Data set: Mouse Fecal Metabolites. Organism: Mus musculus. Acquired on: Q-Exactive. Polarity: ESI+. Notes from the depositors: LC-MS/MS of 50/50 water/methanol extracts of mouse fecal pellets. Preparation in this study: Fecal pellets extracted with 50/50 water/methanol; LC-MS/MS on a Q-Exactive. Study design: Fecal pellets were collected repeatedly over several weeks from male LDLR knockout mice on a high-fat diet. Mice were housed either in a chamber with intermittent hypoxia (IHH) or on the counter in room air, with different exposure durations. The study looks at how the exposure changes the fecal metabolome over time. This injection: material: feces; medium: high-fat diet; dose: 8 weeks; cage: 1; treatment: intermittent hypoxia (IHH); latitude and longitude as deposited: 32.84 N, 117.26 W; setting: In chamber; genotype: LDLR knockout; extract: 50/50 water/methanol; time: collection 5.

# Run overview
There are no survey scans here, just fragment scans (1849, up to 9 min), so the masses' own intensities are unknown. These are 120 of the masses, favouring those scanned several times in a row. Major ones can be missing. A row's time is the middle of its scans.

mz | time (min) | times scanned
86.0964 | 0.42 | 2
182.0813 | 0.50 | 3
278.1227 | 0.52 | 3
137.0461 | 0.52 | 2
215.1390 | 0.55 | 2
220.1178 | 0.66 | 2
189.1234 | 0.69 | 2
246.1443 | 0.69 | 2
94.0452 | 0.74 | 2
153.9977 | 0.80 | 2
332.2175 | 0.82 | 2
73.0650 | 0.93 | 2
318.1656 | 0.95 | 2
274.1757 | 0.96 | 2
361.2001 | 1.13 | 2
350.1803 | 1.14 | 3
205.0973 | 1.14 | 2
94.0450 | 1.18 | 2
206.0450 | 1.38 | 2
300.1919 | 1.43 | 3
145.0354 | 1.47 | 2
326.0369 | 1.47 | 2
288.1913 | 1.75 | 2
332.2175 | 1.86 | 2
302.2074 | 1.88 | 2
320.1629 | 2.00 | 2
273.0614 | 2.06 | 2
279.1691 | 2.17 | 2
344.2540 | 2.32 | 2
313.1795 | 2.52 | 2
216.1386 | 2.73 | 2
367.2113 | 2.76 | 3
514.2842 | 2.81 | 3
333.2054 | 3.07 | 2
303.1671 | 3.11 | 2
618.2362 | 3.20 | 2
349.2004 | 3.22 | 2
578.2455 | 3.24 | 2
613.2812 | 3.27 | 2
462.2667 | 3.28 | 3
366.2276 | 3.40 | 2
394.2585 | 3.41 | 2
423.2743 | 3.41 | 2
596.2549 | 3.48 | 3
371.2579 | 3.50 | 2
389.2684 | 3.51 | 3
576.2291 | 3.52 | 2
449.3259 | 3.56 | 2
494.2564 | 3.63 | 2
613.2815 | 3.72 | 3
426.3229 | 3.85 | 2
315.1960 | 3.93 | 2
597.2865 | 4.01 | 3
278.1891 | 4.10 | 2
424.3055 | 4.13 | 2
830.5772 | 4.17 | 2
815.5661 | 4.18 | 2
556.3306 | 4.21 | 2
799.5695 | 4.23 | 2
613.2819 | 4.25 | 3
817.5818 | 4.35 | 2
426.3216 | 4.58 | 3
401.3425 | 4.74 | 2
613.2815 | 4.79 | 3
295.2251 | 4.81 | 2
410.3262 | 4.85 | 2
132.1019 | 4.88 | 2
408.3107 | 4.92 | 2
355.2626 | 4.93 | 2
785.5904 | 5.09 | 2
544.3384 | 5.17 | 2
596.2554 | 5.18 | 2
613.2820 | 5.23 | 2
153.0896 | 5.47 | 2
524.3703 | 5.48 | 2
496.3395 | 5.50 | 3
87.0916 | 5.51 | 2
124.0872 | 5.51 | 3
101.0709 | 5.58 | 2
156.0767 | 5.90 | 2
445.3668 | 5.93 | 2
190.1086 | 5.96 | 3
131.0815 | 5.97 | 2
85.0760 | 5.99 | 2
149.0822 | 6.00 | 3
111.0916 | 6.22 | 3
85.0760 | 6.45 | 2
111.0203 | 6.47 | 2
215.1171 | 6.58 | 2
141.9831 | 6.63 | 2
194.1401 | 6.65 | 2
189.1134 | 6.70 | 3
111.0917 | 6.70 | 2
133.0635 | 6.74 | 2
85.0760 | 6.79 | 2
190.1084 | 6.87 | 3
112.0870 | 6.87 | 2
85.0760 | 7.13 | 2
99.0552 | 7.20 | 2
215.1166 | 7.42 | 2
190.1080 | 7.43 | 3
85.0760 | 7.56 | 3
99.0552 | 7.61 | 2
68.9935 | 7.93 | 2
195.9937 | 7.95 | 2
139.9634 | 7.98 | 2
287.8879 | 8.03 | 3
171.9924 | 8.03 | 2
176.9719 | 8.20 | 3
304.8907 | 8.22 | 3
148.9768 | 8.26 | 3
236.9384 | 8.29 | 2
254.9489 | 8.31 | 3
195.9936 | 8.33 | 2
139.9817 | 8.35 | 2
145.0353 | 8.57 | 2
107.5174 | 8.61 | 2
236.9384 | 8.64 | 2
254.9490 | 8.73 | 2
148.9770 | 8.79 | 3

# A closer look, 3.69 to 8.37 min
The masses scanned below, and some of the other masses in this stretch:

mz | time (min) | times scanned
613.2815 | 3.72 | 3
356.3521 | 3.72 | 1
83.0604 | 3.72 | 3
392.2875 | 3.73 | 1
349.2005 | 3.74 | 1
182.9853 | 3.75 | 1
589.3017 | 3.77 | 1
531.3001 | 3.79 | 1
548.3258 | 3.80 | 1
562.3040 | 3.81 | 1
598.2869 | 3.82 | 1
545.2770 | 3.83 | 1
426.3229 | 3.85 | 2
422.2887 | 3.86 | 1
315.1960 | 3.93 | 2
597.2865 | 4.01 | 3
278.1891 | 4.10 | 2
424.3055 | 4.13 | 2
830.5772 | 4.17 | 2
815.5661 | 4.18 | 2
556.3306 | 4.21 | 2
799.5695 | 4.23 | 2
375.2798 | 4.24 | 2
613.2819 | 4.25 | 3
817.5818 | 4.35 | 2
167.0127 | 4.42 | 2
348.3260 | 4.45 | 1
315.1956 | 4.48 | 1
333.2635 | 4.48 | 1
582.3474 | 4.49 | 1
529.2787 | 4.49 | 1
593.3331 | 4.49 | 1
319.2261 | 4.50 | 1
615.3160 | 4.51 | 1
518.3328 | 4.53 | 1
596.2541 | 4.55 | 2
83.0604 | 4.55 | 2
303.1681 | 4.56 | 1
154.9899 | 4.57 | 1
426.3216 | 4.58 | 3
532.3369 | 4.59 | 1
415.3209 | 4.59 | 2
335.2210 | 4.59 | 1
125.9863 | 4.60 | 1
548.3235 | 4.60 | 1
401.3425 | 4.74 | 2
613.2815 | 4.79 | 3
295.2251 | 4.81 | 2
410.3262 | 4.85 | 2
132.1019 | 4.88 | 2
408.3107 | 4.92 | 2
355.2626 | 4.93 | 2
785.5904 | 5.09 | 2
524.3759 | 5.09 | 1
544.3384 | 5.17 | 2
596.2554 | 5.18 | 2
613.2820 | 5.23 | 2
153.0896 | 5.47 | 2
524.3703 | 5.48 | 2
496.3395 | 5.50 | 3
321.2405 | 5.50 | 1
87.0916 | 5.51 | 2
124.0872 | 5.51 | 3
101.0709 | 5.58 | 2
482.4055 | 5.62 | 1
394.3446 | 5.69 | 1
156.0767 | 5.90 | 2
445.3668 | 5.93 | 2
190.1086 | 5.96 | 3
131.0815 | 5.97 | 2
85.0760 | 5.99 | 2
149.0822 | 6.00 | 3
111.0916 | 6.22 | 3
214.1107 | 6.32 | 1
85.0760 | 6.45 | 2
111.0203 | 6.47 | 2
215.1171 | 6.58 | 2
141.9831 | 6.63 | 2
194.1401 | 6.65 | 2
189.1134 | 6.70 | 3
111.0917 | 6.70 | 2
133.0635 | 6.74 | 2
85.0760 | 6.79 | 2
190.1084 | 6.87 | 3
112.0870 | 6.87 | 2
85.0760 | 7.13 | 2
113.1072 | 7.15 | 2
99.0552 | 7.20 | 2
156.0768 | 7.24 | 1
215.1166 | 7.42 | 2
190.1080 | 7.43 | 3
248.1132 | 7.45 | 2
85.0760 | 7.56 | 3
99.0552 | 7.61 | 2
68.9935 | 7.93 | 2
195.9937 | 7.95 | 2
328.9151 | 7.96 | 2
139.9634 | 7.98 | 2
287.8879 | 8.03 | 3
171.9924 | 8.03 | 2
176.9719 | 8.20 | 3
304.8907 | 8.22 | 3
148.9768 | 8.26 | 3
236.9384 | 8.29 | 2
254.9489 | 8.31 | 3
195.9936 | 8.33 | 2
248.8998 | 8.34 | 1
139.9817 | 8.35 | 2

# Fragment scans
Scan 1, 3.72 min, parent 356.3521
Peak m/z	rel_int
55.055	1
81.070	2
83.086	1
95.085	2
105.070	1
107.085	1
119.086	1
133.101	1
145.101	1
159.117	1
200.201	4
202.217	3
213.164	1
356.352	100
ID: Tentative composition C22H46NO2+. (p = 0.71).
Annotated peaks: 55.055 = C4H7+; 81.070 = C6H9+; 83.086 = C6H11+; 95.085 = C7H11+; 105.070 = C8H9+; 107.085 = C8H11+; 119.086 = C9H11+; 133.101 = C10H13+; 200.201 = C12H26NO+; 202.217 = C12H28NO+; 356.352 = precursor

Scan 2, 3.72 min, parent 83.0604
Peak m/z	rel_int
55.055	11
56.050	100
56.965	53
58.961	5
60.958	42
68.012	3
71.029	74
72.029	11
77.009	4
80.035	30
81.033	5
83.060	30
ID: The ion is C4H7N2+. A better scan would help confirm this. Much of the strong signal is not assigned to this ion.

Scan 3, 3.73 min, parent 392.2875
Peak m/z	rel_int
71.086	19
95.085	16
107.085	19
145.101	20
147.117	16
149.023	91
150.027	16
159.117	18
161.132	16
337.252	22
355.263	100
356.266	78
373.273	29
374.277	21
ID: The ion is C24H39O4+. (p = 0.97) Class: Steroids and steroid derivatives. What was isolated is the M+1 isotope of that ion.

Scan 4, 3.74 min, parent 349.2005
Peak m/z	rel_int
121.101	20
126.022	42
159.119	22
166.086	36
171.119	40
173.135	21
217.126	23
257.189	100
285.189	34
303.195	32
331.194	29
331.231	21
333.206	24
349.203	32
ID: Ion C20H29O5+, likely [M+H]+ of C20H28O5; structure open.

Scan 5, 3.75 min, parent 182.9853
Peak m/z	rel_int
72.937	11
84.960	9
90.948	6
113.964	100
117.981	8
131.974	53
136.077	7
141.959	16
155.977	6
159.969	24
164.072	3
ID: Likely inorganic or metal-containing ion. (p = 0.80)

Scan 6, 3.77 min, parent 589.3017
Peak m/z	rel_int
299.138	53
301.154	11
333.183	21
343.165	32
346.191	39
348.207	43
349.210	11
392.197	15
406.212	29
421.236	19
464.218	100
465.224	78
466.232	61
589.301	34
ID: Ion C33H41N4O6+, likely [M+H]+ of C33H40N4O6; structure open. (p = 0.86). Class: Tetrapyrroles and derivatives.
Annotated peaks: 299.138 = C17H19N2O3+; 301.154 = C17H21N2O3+; 343.165 = C19H23N2O4+; 346.191 = C22H24N3O+; 348.207 = C22H26N3O+; 392.197 = C23H26N3O3+; 406.212 = C24H28N3O3+; 464.218 = C26H30N3O5+; 465.224 = C28H33O6+; 466.232 = C26H32N3O5+; 589.301 = precursor
Structure candidates for C33H40N4O6 [M+H]+, most likely first: CC=C1C(=CC2=NC(=Cc3[nH]c(CC4NC(=O)C(CC)=C4C)c(C)c3CCC(=O)O)C(CCC(=O)O)=C2C)NC(=O)C1C (in silico), p=0.13; something else, p=0.87

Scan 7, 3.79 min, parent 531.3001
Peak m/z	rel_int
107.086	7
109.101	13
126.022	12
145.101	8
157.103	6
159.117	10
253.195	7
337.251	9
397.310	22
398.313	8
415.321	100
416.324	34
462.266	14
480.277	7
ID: Ion C27H47O8S+, likely [M+H]+ of C27H46O8S; structure open.

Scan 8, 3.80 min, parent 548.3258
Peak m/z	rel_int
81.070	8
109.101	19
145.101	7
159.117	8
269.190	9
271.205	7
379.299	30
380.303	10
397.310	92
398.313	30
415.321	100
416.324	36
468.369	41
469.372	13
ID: Appears at about the same time as scan 7, and together they fit one molecule, C27H46O8S, as [M+H]+ there and [M+NH4]+ here. So this ion is probably C27H50NO8S+.

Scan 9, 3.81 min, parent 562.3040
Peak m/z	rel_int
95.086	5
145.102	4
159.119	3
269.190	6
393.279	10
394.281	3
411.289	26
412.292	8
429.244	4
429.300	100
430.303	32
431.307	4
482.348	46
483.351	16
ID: Tentative composition C27H48NO9S+. A better scan would help confirm this.

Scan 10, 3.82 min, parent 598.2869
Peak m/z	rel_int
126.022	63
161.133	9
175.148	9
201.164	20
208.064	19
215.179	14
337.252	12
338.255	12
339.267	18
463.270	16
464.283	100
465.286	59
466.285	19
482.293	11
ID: [M+NH4]+ of C26H45NO9S2; best candidate, uncertain: Taurochenodeoxycholic acid 3-sulfate, CC(CCC(=O)NCCS(=O)(=O)O)C1CCC2C3C(O)CC4CC(OS(=O)(=O)O)CCC4(C)C3CCC12C. What was isolated is the M+1 isotope of that ion. (p = 0.58)

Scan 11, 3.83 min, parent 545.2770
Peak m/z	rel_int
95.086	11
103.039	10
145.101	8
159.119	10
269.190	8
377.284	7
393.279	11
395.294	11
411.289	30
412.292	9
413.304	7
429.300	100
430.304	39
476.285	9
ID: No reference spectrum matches. No confident formula. Fragments with one fitting formula: 145.101 C11H13+, 103.039 C4H7O3+, 95.086 C7H11+.

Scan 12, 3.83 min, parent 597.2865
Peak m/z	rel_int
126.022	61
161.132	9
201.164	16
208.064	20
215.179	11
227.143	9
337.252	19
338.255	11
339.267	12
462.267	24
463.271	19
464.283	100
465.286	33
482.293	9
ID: Tentatively Taurochenodeoxycholic acid 3-sulfate, CC(CCC(=O)NCCS(=O)(=O)O)C1CCC2C3C(O)CC4CC(OS(=O)(=O)O)CCC4(C)C3CCC12C or a related isomer (C26H45NO9S2, [M+NH4]+). (p = 0.58).
Annotated peaks: 126.022 = C2H8NO3S+; 161.132 = C12H17+; 201.164 = C15H21+; 208.064 = C7H14NO4S+; 215.179 = C16H23+; 227.143 = C16H19O+; 338.255 = C16H36NO6+; 339.267 = C24H35O+; 462.267 = C22H40NO9+; 463.271 = C23H43O7S+; 464.283 = C22H42NO9+
Structure candidates for C26H45NO9S2 [M+NH4]+, most likely first: Taurochenodeoxycholic acid 3-sulfate, CC(CCC(=O)NCCS(=O)(=O)O)C1CCC2C3C(O)CC4CC(OS(=O)(=O)O)CCC4(C)C3CCC12C, p=0.18; Taurochenodeoxycholic acid 7-sulfate, CC(CCC(=O)NCCS(=O)(=O)O)C1CCC2C3C(OS(=O)(=O)O)CC4CC(O)CCC4(C)C3CCC12C, p=0.04; something else, p=0.78

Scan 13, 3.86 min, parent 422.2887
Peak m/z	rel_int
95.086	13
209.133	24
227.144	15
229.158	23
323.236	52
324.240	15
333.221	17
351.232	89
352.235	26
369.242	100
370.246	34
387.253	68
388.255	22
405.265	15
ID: Tentatively 3a-7,12-diketo-cholanic-acid, CC(CCC(=O)O)C1CCC2C3C(=O)CC4CC(O)CCC4(C)C3CC(=O)C12C or a related isomer (C24H36O5, [M+NH4]+). (p = 0.66). Class: Steroids and steroid derivatives.
Annotated peaks: 95.086 = C7H11+; 209.133 = C16H17+; 227.144 = C16H19O+; 229.158 = C16H21O+; 323.236 = C23H31O+; 333.221 = C24H29O+; 351.232 = C24H31O2+; 369.242 = C24H33O3+ (2 H2O + NH3 lost); 387.253 = C24H35O4+ (H2O + NH3 lost); 405.265 = C24H37O5+ (NH3 lost)
Structure candidates for C24H36O5 [M+NH4]+, most likely first: 3a-7,12-diketo-cholanic-acid, CC(CCC(=O)O)C1CCC2C3C(=O)CC4CC(O)CCC4(C)C3CC(=O)C12C, p=0.34; 3alpha-Hydroxy-1,7-dioxo-5beta-cholan-24-oic Acid, CC(CCC(=O)O)C1CCC2C3C(=O)CC4CC(O)CC(=O)C4(C)C3CCC12C, p=0.05; CC(CCC(=O)O)C1CCC2C3CC(=O)C4CC(=O)CCC4(C)C3CC(O)C12C, p=0.03; something else, p=0.58

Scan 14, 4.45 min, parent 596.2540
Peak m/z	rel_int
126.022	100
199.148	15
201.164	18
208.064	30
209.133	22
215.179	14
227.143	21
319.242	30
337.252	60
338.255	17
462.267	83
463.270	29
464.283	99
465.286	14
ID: Tentatively 3-Sulfocholyltaurine, CC(CCC(=O)NCCS(=O)(=O)O)C1CCC2C3C(O)CC4CC(OS(=O)(=O)O)CCC4(C)C3CC(O)C12C or a related isomer (C26H45NO10S2, [M+H]+). (p = 0.52). Class: Steroids and steroid derivatives.
Annotated peaks: 126.022 = C2H8NO3S+; 199.148 = C15H19+; 201.164 = C15H21+; 208.064 = C7H14NO4S+; 209.133 = C16H17+; 215.179 = C16H23+; 227.143 = C16H19O+; 319.242 = C24H31+; 337.252 = C24H33O+; 464.283 = C22H42NO9+
Structure candidates for C26H45NO10S2 [M+H]+, most likely first: 3-Sulfocholyltaurine, CC(CCC(=O)NCCS(=O)(=O)O)C1CCC2C3C(O)CC4CC(OS(=O)(=O)O)CCC4(C)C3CC(O)C12C, p=0.18; CC(CCC(=O)NCCS(=O)(=O)O)C1CCC2C3C(OS(=O)(=O)O)CC4CC(O)CCC4(C)C3CC(O)C12C, p=0.09; CC(CCC(=O)NCCS(=O)(=O)O)C1CCC2C3C(OS(=O)(=O)O)C(O)C4CC(O)CCC4(C)C3CCC12C, p=0.05; something else, p=0.68

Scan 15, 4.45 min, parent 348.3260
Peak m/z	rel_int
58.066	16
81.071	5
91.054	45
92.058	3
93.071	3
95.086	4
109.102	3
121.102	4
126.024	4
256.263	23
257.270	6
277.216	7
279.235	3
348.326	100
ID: Ion C23H42NO+, likely [M]+ of C23H42NO; structure open. (p = 0.89). Class: Benzene and substituted derivatives.
Annotated peaks: 58.066 = C3H8N+; 81.071 = C6H9+; 91.054 = C7H7+; 93.071 = C7H9+; 95.086 = C7H11+; 109.102 = C8H13+; 256.263 = C16H34NO+ (C7H8 lost); 348.326 = precursor
Structure candidates for C23H42NO [M]+, most likely first: C[N+](C)(CCCCCCCCCCCCCCO)Cc1ccccc1 (in silico), p=0.18; something else, p=0.82

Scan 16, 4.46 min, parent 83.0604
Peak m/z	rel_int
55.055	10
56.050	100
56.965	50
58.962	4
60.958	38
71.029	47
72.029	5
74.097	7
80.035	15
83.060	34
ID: The ion is C4H7N2+. A better scan would help confirm this. Much of the strong signal is not assigned to this ion.

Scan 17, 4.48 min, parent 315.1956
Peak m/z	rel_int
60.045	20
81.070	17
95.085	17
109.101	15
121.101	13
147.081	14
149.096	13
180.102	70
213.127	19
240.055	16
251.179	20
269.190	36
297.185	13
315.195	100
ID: The ion is C20H27O3+. (p = 0.99).
Annotated peaks: 81.070 = C6H9+; 95.085 = C7H11+; 109.101 = C8H13+; 121.101 = C9H13+; 147.081 = C10H11O+; 149.096 = C10H13O+; 213.127 = C15H17O+; 251.179 = C19H23+ (CH2O2 + H2O lost); 269.190 = C19H25O+ (CH2O2 lost); 297.185 = C20H25O2+ (H2O lost); 315.195 = precursor

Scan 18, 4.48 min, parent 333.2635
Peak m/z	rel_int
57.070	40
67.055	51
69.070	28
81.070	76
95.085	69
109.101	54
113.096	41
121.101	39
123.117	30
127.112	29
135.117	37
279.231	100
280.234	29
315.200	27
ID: Ion C18H37O5+, likely [M+H]+ of C18H36O5; structure open. (p = 0.97). Class: Fatty Acyls.
Annotated peaks: 57.070 = C4H9+; 67.055 = C5H7+; 69.070 = C5H9+; 81.070 = C6H9+; 95.085 = C7H11+; 109.101 = C8H13+; 113.096 = C7H13O+; 121.101 = C9H13+; 123.117 = C9H15+; 127.112 = C8H15O+; 135.117 = C10H15+; 279.231 = C18H31O2+ (3 H2O lost)
Structure candidates for C18H36O5 [M+H]+, most likely first: 9,11,12-trihydroxyoctadecanoic acid, CCCCCCC(O)C(O)CC(O)CCCCCCCC(=O)O, p=0.09; 10,11,12-trihydroxyoctadecanoic acid, CCCCCCC(O)C(O)C(O)CCCCCCCCC(=O)O, p=0.06; 9,10,12-trihydroxyoctadecanoic acid, CCCCCCC(O)CC(O)C(O)CCCCCCCC(=O)O, p=0.05; something else, p=0.80

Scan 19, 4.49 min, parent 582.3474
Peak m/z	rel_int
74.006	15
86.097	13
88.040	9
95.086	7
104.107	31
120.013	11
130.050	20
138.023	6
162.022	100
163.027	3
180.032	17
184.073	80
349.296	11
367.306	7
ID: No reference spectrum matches. No confident formula. Fragments with one fitting formula: 130.050 C5H8NO3+, 104.107 C5H14NO+, 95.086 C7H11+, 88.040 C3H6NO2+, 86.097 C5H12N+. Possible markers: 104.107 (choline).

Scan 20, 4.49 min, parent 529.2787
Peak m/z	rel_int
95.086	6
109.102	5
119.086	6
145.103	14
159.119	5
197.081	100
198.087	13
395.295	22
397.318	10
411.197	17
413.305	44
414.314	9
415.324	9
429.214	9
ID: Tentative composition C27H45O8S+. A better scan would help confirm this. (p = 0.70).
Annotated peaks: 95.086 = C7H11+; 109.102 = C8H13+; 119.086 = C9H11+; 197.081 = C10H13O4+; 411.197 = C25H31O3S+

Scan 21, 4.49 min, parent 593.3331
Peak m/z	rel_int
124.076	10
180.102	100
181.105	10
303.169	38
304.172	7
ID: [M+H]+ of C33H44N4O6; best candidate, uncertain: Urobilinogen, CCC1=C(C)C(Cc2[nH]c(Cc3[nH]c(CC4NC(=O)C(C)=C4CC)c(C)c3CCC(=O)O)c(CCC(=O)O)c2C)NC1=O. (p = 0.65). Class: Tetrapyrroles and derivatives.
Annotated peaks: 124.076 = C7H10NO+; 180.102 = C10H14NO2+; 303.169 = C17H23N2O3+
Structure candidates for C33H44N4O6 [M+H]+, most likely first: Urobilinogen, CCC1=C(C)C(Cc2[nH]c(Cc3[nH]c(CC4NC(=O)C(C)=C4CC)c(C)c3CCC(=O)O)c(CCC(=O)O)c2C)NC1=O, p=0.65; CCC1=C(C)C(Cc2[nH]c(Cc3[nH]c(CC4NC(=O)C(CC)=C4C)c(C)c3CCC(=O)O)c(CCC(=O)O)c2C)NC1=O, p=0.06; something else, p=0.29

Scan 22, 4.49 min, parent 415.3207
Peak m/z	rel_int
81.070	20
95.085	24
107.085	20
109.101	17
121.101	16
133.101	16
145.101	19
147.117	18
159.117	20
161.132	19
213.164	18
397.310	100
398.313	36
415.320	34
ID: Ion C27H43O3+, likely [M+H-2H2O]+ of C27H46O5; structure open. (p = 0.88). Class: Steroids and steroid derivatives.
Annotated peaks: 81.070 = C6H9+; 95.085 = C7H11+; 107.085 = C8H11+; 109.101 = C8H13+; 121.101 = C9H13+; 133.101 = C10H13+; 145.101 = C11H13+; 147.117 = C11H15+; 159.117 = C12H15+; 161.132 = C12H17+; 213.164 = C16H21+; 397.310 = C27H41O2+ (H2O lost); 415.320 = precursor
Structure candidates for C27H46O5 [M+H-2H2O]+, most likely first: 1beta,3alpha,7alpha-trihydroxy-5beta-cholestan-26-oic acid, CC(CCCC(C)C1CCC2C3C(O)CC4CC(O)CC(O)C4(C)C3CCC12C)C(=O)O, p=0.09; CC(CCCC(C)C1CC(O)C2C3C(O)CC4CC(O)CCC4(C)C3CCC12C)C(=O)O, p=0.05; trihydroxycholestanoic acid, CC(CCCC(C)C1CCC2C3C(O)CC4CC(O)CCC4(C)C3CC(O)C12C)C(=O)O, p=0.03; CC(CCCC(C)C1C(O)CC2C3C(O)CC4CC(O)CCC4(C)C3CCC21C)C(=O)O, p=0.03; something else, p=0.80

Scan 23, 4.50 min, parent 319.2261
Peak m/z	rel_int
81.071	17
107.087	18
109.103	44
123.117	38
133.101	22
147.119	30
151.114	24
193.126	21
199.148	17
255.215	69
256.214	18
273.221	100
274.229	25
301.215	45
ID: Ion C20H31O3+, likely [M+H]+ of C20H30O3; structure open. (p = 0.81).
Annotated peaks: 81.071 = C6H9+; 123.117 = C9H15+; 133.101 = C10H13+; 199.148 = C15H19+; 273.221 = C19H29O+ (CH2O2 lost); 274.229 = C19H30O+•; 301.215 = C20H29O2+ (H2O lost)
Structure candidates, most likely first: Isosteviol, CC12CCC3C(CCC4C(C)(C(=O)O)CCCC34C)(CC1=O)C2 as [M+H]+, p=0.12; Steviol, C=C1CC23CCC4C(C)(C(=O)O)CCCC4(C)C2CCC1(O)C3 as [M+H]+, p=0.09; C=C1CCC2C(C)(C(=O)O)CCCC2(C)C1CCC(=CCO)CO as [M+H-H2O]+, p=0.07; CC(C)C1=CC2(O)CCC3C(C)(C)CCCC34C(=O)OC24CC1 as [M+H]+, p=0.05; something else, p=0.67

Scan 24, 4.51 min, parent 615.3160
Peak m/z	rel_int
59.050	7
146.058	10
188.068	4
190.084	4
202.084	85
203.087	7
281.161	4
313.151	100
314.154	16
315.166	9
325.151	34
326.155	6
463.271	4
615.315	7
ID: Appears at about the same time as scan 21, and the two masses fit one molecule, C33H44N4O6, as [M+H]+ there and [M+Na]+ here. Likely Urobilinogen, CCC1=C(C)C(Cc2[nH]c(Cc3[nH]c(CC4NC(=O)C(C)=C4CC)c(C)c3CCC(=O)O)c(CCC(=O)O)c2C)NC1=O (C33H44N4O6, [M+Na]+). (p = 0.72). Class: Tetrapyrroles and derivatives.
Annotated peaks: 59.050 = C3H7O+; 146.058 = C7H9NNaO+; 190.084 = C9H13NNaO2+; 202.084 = C10H13NNaO2+; 615.315 = precursor
Structure candidates for C33H44N4O6 [M+Na]+, most likely first: Urobilinogen, CCC1=C(C)C(Cc2[nH]c(Cc3[nH]c(CC4NC(=O)C(C)=C4CC)c(C)c3CCC(=O)O)c(CCC(=O)O)c2C)NC1=O, p=0.72; CCC1=C(C)C(Cc2[nH]c(Cc3[nH]c(CC4NC(=O)C(CC)=C4C)c(C)c3CCC(=O)O)c(CCC(=O)O)c2C)NC1=O, p=0.08; something else, p=0.20

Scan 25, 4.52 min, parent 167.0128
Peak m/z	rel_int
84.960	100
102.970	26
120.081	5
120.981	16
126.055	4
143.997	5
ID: Likely inorganic or metal-containing ion. (p = 0.80)

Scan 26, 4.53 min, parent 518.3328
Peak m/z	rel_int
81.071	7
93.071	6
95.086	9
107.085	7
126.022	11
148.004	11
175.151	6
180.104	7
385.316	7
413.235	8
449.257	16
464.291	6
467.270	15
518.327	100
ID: Tentative composition C30H48NO4S+. A better scan would help confirm this. (p = 0.73).
Annotated peaks: 81.071 = C6H9+; 93.071 = C7H9+; 95.086 = C7H11+; 107.085 = C8H11+; 126.022 = C2H8NO3S+; 175.151 = C10H23S+; 180.104 = C7H18NO2S+; 449.257 = C25H39NO4S+•; 518.327 = precursor

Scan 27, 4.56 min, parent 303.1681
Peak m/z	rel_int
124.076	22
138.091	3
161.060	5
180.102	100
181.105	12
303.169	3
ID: Tentative composition C17H23N2O3+. (p = 0.53).
Annotated peaks: 124.076 = C7H10NO+; 161.060 = C10H9O2+; 180.102 = C10H14NO2+; 303.169 = precursor

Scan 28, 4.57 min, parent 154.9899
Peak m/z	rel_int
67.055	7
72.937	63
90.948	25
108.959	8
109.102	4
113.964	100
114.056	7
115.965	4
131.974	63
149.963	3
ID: Likely inorganic or metal-containing ion. (p = 0.80)

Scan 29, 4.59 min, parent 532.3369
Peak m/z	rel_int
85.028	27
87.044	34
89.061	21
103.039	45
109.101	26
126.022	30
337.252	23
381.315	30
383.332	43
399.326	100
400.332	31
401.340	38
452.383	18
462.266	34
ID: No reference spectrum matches. No confident formula. Mass differences fit SO3 to 452.383. Fragments with one fitting formula: 109.101 C8H13+, 103.039 C4H7O3+, 89.061 C4H9O2+, 87.044 C4H7O2+, 85.028 C4H5O2+. Possible markers: 89.061 (polyethylene glycol unit).

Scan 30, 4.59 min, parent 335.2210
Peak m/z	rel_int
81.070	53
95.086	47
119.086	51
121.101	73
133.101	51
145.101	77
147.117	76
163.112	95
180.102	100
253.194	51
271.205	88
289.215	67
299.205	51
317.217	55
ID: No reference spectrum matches. No confident formula. Mass differences fit CH2O2 to 289.215, CH2O2 + H2O to 271.205. Fragments with one fitting formula: 147.117 C11H15+, 145.101 C11H13+, 133.101 C10H13+, 121.101 C9H13+, 119.086 C9H11+, 95.086 C7H11+, 81.070 C6H9+.

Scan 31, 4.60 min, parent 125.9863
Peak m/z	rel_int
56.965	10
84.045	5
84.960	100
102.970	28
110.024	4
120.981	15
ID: Probably not a sample metabolite as such: calcium adduct ion, CaC3H4NO2+. (p = 0.65)

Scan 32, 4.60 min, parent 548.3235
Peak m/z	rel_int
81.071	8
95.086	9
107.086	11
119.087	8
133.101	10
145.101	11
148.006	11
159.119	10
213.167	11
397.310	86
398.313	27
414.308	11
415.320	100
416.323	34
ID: Ion C27H50NO8S+, likely [M+NH4]+ of C27H46O8S; structure open.

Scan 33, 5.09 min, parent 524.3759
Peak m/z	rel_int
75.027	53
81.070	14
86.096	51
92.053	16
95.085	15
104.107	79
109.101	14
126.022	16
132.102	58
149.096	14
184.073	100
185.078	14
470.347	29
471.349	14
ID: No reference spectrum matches. Formula candidates: C30H54NO4S+ 0.31. Mass differences fit 3 H2O to 470.347. Fragments with one fitting formula: 109.101 C8H13+, 104.107 C5H14NO+, 95.085 C7H11+, 86.096 C5H12N+, 81.070 C6H9+. Possible markers: 104.107 (choline).

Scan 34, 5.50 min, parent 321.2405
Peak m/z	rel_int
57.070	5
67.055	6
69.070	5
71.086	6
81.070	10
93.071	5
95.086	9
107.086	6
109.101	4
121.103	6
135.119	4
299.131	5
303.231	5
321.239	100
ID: Tentative: FA 20:4;O (C20H32O3, [M+H]+). The isomer 6-Oxocativic acid fits about as well.
Annotated peaks: 57.070 = C4H9+; 67.055 = C5H7+; 69.070 = C5H9+; 71.086 = C5H11+; 81.070 = C6H9+; 93.071 = C7H9+; 95.086 = C7H11+; 107.086 = C8H11+; 109.101 = C8H13+; 303.231 = C20H31O2+ (H2O lost); 321.239 = precursor

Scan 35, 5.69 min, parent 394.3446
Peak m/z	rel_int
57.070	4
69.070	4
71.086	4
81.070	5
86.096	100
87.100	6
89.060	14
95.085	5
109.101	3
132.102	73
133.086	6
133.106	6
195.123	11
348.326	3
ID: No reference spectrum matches. No confident formula. Fragments with one fitting formula: 95.085 C7H11+, 89.060 C4H9O2+, 86.096 C5H12N+.

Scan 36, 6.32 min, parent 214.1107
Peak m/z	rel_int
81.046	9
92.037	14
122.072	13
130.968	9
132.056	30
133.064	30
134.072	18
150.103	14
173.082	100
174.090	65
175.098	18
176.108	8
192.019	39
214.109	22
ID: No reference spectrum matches. No confident formula. Fragments with one fitting formula: 81.046 C4H5N2+.

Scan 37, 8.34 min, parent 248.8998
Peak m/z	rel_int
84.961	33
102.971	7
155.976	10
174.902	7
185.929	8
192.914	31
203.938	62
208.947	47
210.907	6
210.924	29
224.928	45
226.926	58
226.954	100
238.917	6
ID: Likely inorganic or metal-containing ion. (p = 0.80)

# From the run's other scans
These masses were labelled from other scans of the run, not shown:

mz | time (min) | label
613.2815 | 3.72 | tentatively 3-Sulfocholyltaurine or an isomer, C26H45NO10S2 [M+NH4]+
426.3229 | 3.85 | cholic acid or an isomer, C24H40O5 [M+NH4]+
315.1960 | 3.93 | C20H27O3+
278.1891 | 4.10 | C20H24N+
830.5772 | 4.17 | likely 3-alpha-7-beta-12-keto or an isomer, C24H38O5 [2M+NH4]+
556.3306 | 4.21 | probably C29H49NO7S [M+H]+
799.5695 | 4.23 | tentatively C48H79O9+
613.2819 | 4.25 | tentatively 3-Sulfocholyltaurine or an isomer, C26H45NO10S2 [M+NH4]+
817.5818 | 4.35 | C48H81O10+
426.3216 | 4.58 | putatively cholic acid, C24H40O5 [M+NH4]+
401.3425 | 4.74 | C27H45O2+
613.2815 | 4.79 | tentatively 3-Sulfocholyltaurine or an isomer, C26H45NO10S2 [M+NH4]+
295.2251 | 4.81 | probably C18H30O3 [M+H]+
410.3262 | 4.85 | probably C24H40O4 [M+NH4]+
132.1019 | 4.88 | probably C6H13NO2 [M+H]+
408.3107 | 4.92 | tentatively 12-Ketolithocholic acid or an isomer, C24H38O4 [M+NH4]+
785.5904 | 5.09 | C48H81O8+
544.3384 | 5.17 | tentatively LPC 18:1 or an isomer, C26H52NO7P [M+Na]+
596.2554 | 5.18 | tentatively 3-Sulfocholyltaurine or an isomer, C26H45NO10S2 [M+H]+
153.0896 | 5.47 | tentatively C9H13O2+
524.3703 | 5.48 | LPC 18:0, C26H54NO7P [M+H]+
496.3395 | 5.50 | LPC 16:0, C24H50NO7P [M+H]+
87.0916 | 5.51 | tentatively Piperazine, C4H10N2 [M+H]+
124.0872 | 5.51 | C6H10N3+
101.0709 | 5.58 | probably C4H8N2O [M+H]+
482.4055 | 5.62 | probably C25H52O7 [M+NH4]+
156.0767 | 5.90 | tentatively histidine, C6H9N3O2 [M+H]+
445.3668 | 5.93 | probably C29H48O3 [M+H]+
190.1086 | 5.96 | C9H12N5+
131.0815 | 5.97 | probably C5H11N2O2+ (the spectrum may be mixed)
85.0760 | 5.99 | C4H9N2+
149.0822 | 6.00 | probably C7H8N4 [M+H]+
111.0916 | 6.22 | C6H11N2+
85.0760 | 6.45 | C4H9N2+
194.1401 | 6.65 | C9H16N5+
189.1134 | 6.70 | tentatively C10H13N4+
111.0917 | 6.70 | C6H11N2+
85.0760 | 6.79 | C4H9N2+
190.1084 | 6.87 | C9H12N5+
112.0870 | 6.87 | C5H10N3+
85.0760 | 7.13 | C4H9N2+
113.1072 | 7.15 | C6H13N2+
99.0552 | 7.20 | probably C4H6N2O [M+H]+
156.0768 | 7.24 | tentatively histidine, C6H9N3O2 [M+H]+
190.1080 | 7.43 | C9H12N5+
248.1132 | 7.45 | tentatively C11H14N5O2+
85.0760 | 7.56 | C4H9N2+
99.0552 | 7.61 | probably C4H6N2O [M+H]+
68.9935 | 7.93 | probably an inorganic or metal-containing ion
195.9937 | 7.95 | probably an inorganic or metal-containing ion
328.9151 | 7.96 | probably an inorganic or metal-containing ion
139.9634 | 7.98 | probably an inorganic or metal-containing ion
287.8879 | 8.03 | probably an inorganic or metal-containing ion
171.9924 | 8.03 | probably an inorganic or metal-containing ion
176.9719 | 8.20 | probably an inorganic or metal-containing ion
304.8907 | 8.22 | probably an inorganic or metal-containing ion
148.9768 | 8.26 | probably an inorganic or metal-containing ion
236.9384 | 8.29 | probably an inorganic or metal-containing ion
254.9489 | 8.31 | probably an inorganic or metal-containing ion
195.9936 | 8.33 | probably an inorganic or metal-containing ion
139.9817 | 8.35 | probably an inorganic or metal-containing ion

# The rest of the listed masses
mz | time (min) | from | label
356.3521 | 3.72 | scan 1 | tentatively C22H46NO2+
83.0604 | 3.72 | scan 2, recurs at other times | probably C4H7N2+ (the spectrum may be mixed) (perhaps background, or a peak's tail)
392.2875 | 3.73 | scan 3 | perhaps an isotope peak of C24H39O4+
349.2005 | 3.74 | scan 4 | probably C20H28O5 [M+H]+
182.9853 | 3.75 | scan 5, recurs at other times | probably an inorganic or metal-containing ion (perhaps background, or a peak's tail)
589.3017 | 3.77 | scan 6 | probably C33H40N4O6 [M+H]+
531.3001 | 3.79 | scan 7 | probably C27H46O8S [M+H]+
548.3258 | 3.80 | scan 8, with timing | probably [M+NH4]+ of the molecule that gives 531.3001 (C27H46O8S)
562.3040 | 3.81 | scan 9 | tentatively C27H48NO9S+
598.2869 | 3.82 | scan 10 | perhaps an isotope peak of C26H49N2O9S2+
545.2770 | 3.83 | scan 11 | unknown
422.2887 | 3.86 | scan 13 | tentatively 3a-7,12-diketo-cholanic-acid or an isomer, C24H36O5 [M+NH4]+
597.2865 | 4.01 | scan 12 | tentatively Taurochenodeoxycholic acid 3-sulfate or an isomer, C26H45NO9S2 [M+NH4]+
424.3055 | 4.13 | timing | probably [M+NH4]+ of the molecule that gives 830.5772 (likely 3-alpha-7-beta-12-keto or an isomer)
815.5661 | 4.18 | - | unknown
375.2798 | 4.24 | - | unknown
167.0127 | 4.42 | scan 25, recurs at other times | probably an inorganic or metal-containing ion (perhaps background, or a peak's tail)
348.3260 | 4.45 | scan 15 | probably C23H42NO [M]+
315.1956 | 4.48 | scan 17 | C20H27O3+
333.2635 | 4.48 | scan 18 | probably C18H36O5 [M+H]+
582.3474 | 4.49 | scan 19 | unknown
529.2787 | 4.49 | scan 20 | tentatively C27H45O8S+
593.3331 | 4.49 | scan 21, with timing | probably [M+H]+ of the molecule that gives 615.3160 (likely Urobilinogen)
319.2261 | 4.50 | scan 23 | probably C20H30O3 [M+H]+
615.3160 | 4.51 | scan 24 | likely Urobilinogen, C33H44N4O6 [M+Na]+
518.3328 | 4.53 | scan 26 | tentatively C30H48NO4S+
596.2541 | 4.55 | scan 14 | tentatively 3-Sulfocholyltaurine or an isomer, C26H45NO10S2 [M+H]+
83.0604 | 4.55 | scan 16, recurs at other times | probably C4H7N2+ (the spectrum may be mixed) (perhaps background, or a peak's tail)
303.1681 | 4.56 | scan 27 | tentatively C17H23N2O3+
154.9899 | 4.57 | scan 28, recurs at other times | probably an inorganic or metal-containing ion (perhaps background, or a peak's tail)
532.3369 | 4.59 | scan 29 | unknown
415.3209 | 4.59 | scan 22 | probably C27H46O5 [M+H-2H2O]+
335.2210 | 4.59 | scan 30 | unknown
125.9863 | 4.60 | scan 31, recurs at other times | probably a calcium adduct ion (perhaps background, or a peak's tail)
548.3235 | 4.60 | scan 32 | probably C27H46O8S [M+NH4]+
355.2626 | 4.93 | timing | probably [M+H-2H2O]+ of the molecule that gives 408.3107 (tentatively 12-Ketolithocholic acid or an isomer)
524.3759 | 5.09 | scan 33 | unknown
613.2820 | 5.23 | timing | probably [M+NH4]+ of the molecule that gives 596.2554 (tentatively 3-Sulfocholyltaurine or an isomer)
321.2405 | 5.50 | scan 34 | tentatively FA 20:4;O or an isomer, C20H32O3 [M+H]+
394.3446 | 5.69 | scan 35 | unknown
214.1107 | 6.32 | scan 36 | unknown
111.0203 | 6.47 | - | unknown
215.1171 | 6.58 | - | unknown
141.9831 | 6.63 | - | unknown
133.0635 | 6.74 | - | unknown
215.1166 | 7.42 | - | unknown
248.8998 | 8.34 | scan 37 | probably an inorganic or metal-containing ion

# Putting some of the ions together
- At 3.79 min, 2 masses probably come from one molecule, C27H46O8S: 531.3001 [M+H]+ and 548.3258 [M+NH4]+.
- At 4.17 min, 2 masses probably come from one molecule, likely 3-alpha-7-beta-12-keto or an isomer (C24H38O5): 830.5772 [2M+NH4]+ and 424.3055 [M+NH4]+.
- At 4.51 min, 2 masses probably come from one molecule, likely Urobilinogen (C33H44N4O6): 615.3160 [M+Na]+ and 593.3331 [M+H]+.
- At 4.92 min, 2 masses probably come from one molecule, tentatively 12-Ketolithocholic acid or an isomer (C24H38O4): 408.3107 [M+NH4]+ and 355.2626 [M+H-2H2O]+.
- At 5.18 min, 2 masses probably come from one molecule, tentatively 3-Sulfocholyltaurine or an isomer (C26H45NO10S2): 596.2554 [M+H]+ and 613.2820 [M+NH4]+.